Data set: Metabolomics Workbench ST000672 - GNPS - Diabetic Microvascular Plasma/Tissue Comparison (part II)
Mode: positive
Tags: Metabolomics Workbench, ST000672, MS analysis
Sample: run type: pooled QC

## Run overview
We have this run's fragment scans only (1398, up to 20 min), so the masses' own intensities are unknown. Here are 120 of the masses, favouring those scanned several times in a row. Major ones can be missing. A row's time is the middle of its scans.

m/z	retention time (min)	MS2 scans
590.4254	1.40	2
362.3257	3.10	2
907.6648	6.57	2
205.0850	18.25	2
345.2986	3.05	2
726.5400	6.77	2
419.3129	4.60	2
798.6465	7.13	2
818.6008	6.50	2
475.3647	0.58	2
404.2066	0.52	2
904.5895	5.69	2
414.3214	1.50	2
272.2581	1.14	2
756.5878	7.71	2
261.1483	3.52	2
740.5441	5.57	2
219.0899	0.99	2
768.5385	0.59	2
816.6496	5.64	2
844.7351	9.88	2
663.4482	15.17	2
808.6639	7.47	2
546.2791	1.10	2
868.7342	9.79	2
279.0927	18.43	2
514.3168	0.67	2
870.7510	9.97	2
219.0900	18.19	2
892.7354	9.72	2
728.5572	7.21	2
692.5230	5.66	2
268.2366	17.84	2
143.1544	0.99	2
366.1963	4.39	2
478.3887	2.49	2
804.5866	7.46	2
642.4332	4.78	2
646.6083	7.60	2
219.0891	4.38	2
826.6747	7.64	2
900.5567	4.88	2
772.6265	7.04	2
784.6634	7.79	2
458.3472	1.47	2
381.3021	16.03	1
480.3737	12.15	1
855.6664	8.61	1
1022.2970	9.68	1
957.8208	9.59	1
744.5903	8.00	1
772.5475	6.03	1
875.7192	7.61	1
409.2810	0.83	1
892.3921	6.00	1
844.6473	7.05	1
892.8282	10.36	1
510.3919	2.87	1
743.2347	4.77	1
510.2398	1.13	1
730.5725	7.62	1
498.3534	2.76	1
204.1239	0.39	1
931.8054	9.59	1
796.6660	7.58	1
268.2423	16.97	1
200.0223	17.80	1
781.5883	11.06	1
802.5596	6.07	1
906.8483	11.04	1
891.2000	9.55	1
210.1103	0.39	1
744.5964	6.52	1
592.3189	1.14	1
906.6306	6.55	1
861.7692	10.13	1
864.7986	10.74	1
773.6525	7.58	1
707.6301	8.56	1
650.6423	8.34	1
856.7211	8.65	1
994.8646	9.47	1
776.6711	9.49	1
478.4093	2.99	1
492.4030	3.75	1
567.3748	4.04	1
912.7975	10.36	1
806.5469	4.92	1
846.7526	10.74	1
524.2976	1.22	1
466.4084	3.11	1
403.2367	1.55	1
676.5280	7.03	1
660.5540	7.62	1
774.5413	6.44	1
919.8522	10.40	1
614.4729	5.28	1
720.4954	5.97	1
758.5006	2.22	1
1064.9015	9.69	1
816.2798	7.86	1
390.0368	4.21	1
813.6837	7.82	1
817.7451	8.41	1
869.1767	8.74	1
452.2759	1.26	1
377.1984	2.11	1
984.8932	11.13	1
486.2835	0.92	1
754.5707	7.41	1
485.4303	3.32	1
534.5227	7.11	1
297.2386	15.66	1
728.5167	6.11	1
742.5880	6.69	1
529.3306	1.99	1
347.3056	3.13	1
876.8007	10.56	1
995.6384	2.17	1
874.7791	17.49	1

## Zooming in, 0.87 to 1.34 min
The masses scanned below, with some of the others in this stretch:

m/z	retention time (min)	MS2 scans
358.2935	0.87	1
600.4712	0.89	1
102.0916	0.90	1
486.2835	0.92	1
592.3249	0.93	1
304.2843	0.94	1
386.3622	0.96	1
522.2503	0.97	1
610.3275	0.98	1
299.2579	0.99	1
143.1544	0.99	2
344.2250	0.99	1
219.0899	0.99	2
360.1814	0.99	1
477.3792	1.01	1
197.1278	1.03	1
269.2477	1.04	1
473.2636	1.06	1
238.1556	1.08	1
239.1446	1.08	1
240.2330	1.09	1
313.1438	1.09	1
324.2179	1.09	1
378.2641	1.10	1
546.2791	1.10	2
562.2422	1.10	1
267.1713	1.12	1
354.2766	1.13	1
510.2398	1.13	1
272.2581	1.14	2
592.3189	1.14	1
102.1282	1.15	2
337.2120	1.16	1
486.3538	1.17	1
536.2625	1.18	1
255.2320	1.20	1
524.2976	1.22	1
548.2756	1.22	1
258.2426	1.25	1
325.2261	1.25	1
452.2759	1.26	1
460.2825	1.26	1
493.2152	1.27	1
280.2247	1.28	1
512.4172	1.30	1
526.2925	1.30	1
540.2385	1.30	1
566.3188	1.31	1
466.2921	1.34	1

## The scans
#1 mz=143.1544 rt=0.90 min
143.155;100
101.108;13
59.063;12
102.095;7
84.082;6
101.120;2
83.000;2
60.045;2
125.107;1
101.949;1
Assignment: C8H19N2+; most likely C8H18N2 as [M+H]+. No structure assigned.

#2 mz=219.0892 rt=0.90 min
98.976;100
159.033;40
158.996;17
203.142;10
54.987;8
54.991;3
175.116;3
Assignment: Reads as metal adduct ion.

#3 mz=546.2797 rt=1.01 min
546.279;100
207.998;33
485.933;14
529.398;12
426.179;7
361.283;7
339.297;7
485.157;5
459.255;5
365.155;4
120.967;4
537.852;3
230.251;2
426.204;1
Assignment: Tentatively the lipid LPS 18:1 (C24H46NO9P, [M+Na]+).

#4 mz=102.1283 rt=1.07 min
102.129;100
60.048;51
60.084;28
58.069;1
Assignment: Ion formula probably C6H16N+.

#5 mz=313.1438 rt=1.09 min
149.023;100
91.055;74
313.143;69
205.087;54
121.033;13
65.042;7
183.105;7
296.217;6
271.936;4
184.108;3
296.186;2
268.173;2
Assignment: [M+H]+ of C19H20O4; probably Benzyl butyl phthalate, CCCCOC(=O)c1ccccc1C(=O)OCc1ccccc1 or a near isomer.
Candidates for C19H20O4 [M+H]+, with the chance of each: Benzyl butyl phthalate, CCCCOC(=O)c1ccccc1C(=O)OCc1ccccc1, p=0.45; something else, p=0.55
Peaks: 313.143: C19H21O4+ (precursor); 205.087: C12H13O3+; 149.023: C8H5O3+; 91.055: C7H7+

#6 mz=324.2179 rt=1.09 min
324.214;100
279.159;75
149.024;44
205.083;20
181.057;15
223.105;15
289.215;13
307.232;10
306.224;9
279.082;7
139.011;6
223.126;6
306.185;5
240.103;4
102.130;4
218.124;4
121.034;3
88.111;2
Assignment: Formula candidates: C18H30NO4+ 0.10. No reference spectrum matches.

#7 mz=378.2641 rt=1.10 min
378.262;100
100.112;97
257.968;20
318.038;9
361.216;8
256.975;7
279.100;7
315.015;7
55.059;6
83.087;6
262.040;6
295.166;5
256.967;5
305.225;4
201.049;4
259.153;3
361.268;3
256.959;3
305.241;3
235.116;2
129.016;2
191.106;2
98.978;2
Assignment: Ion formula probably C22H36NO4+. A better scan would help confirm this.
Peaks: 378.262: C22H36NO4+ (precursor); 100.112: C6H14N+; 83.087: C6H11+

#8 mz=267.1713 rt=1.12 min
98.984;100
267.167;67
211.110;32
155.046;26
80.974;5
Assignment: Precursor loses C4H8 to 211.110. Formula candidates: C12H28O4P+ 0.33; C14H28KO2+ 0.08. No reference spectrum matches.

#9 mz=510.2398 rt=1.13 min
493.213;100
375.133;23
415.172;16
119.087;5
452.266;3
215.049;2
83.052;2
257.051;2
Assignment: Precursor loses NH3 to 493.213. Formula candidates: C28H36N3O4S+ 0.44. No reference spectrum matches.

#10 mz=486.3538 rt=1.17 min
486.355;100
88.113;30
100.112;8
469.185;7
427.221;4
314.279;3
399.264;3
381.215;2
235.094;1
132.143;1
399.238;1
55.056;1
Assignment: By mass alone: 100.112 C6H14N+, 88.113 C5H14N+. No formula scored well. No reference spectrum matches.

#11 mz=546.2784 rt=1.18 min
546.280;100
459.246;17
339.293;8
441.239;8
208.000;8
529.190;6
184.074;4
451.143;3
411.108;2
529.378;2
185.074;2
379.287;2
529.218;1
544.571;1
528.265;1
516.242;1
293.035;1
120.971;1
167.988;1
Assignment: Probably LPS 18:1, C24H46NO9P, as [M+Na]+.
Peaks: 546.280: C24H46NNaO9P+ (precursor); 459.246: C21H41NaO7P+ (loss of C3H5NO2); 379.287: C23H39O4+; 339.293: C21H39O3+

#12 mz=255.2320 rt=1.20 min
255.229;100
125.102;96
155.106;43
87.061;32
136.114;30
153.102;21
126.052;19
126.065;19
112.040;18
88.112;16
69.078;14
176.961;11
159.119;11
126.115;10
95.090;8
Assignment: No formula scored well. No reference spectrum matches.

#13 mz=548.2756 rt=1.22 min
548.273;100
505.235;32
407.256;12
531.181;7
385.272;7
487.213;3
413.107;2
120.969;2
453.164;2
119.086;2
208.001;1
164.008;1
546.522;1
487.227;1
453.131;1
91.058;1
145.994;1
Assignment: Tentatively the lipid LPE 22:6 (C27H44NO7P, [M+Na]+).
Peaks: 548.273: C27H44NNaO7P+ (precursor); 505.235: C25H39NaO7P+ (loss of C2H5N); 407.256: C25H36NaO3+; 120.969: C2H2O4P+; 119.086: C9H11+

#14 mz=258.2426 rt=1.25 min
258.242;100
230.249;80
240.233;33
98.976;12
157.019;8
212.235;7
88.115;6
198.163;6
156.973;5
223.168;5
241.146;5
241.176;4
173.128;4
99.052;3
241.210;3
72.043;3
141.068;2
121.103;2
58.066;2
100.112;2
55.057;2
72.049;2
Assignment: Ion formula probably C15H32NO2+.
Peaks: 258.242: C15H32NO2+ (precursor); 240.233: C15H30NO+ (loss of H2O); 230.249: C14H32NO+ (loss of CO)

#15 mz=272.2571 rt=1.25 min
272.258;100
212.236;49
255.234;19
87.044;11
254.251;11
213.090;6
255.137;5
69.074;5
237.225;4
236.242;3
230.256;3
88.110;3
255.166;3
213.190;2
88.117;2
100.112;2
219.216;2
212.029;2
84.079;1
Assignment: Ion formula probably C16H34NO2+. A better scan would help confirm this.
Candidates for C16H33NO2 [M+H]+, with the chance of each: Myristoyl Ethanolamide, CCCCCCCCCCCCCC(=O)NCCO, p=0.09; something else, p=0.91
Peaks: 272.258: C16H34NO2+ (precursor); 255.234: C16H31O2+ (loss of NH3); 212.236: C14H30N+ (loss of C2H4O2); 100.112: C6H14N+; 87.044: C4H7O2+

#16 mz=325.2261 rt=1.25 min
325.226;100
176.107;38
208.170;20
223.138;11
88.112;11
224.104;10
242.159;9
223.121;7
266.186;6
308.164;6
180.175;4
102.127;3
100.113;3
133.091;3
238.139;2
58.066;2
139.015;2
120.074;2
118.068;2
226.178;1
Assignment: Ion formula probably C21H29N2O+.
Peaks: 325.226: C21H29N2O+ (precursor); 208.170: C13H22NO+; 180.175: C12H22N+; 176.107: C11H14NO+; 102.127: C6H16N+; 100.113: C6H14N+; 88.112: C5H14N+; 58.066: C3H8N+

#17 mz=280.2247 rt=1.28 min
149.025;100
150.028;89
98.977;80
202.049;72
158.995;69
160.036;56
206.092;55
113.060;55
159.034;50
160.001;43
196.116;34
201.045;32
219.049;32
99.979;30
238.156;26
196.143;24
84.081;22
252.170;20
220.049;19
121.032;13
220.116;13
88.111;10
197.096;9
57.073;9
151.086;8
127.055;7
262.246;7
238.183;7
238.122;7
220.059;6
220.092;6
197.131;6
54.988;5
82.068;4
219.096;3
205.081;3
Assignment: By mass alone: 88.111 C5H14N+, 84.081 C5H10N+. Possible markers: 84.081 (lysine or pipecolate immonium). No formula scored well. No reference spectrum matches.

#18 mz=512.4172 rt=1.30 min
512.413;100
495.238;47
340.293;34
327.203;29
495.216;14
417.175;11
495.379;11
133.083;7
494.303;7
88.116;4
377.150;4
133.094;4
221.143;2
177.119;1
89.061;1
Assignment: Ion formula probably C26H58NO8+. A better scan would help confirm this.

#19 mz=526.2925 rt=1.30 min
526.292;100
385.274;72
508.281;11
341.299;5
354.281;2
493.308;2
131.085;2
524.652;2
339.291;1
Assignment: Comes out with scan 13, and together they fit one molecule, C27H44NO7P, as [M+Na]+ there and [M+H]+ here. Fragments are those of a lysophosphatidylethanolamine. Mass fits LPE 22:6, C27H44NO7P, as [M+H]+. Double-bond position and branching are not determined.
Peaks: 526.292: C27H45NO7P+ (precursor); 508.281: C27H43NO6P+ (loss of H2O); 385.274: C25H37O3+

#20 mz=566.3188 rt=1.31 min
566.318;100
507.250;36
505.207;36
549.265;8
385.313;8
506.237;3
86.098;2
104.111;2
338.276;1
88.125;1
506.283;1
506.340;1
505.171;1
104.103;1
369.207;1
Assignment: Ion formula probably C28H50NNaO7P+. A better scan would help confirm this.

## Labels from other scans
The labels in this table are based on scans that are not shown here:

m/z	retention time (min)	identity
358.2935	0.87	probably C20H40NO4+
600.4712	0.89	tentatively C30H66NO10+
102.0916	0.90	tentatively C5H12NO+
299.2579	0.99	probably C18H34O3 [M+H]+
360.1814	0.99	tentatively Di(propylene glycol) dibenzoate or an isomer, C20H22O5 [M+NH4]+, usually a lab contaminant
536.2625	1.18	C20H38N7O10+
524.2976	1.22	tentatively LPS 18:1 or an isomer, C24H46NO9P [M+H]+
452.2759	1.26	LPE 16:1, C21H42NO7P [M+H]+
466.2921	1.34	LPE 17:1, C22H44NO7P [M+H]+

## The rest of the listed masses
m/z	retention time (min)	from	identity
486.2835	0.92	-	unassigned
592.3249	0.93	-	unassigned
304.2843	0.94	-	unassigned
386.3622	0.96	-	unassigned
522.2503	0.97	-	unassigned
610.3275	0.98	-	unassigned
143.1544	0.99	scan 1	probably C8H18N2 [M+H]+
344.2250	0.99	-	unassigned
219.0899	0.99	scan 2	probably a metal adduct ion
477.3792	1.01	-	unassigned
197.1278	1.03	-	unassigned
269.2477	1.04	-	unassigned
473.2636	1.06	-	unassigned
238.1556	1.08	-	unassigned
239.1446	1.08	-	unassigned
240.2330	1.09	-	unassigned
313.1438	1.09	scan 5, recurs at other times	likely Benzyl butyl phthalate or an isomer, C19H20O4 [M+H]+, usually a lab contaminant (perhaps background, or a peak's tail)
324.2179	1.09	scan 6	unassigned
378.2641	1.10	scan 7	tentatively C22H36NO4+
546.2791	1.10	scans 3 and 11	likely LPS 18:1, C24H46NO9P [M+Na]+
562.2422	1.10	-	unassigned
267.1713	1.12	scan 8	unassigned
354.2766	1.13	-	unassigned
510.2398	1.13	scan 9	unassigned
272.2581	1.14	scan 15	tentatively C16H34NO2+
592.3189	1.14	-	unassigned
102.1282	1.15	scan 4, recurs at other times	tentatively C6H16N+ (perhaps background, or a peak's tail)
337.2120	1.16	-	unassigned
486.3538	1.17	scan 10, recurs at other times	unassigned (perhaps background, or a peak's tail)
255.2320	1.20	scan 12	unassigned
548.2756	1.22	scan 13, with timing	probably [M+Na]+ of the molecule that gives 526.2925 (LPE 22:6)
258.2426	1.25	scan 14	tentatively C15H32NO2+
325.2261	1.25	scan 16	tentatively C21H29N2O+
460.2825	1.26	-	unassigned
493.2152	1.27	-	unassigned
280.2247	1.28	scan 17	unassigned
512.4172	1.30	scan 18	tentatively C26H58NO8+
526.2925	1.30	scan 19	LPE 22:6, C27H44NO7P [M+H]+
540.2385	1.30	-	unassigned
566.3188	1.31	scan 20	tentatively C28H50NNaO7P+

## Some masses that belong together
- At 1.30 min, 2 masses probably come from one molecule, LPE 22:6 (C27H44NO7P): 526.2925 [M+H]+ and 548.2756 [M+Na]+.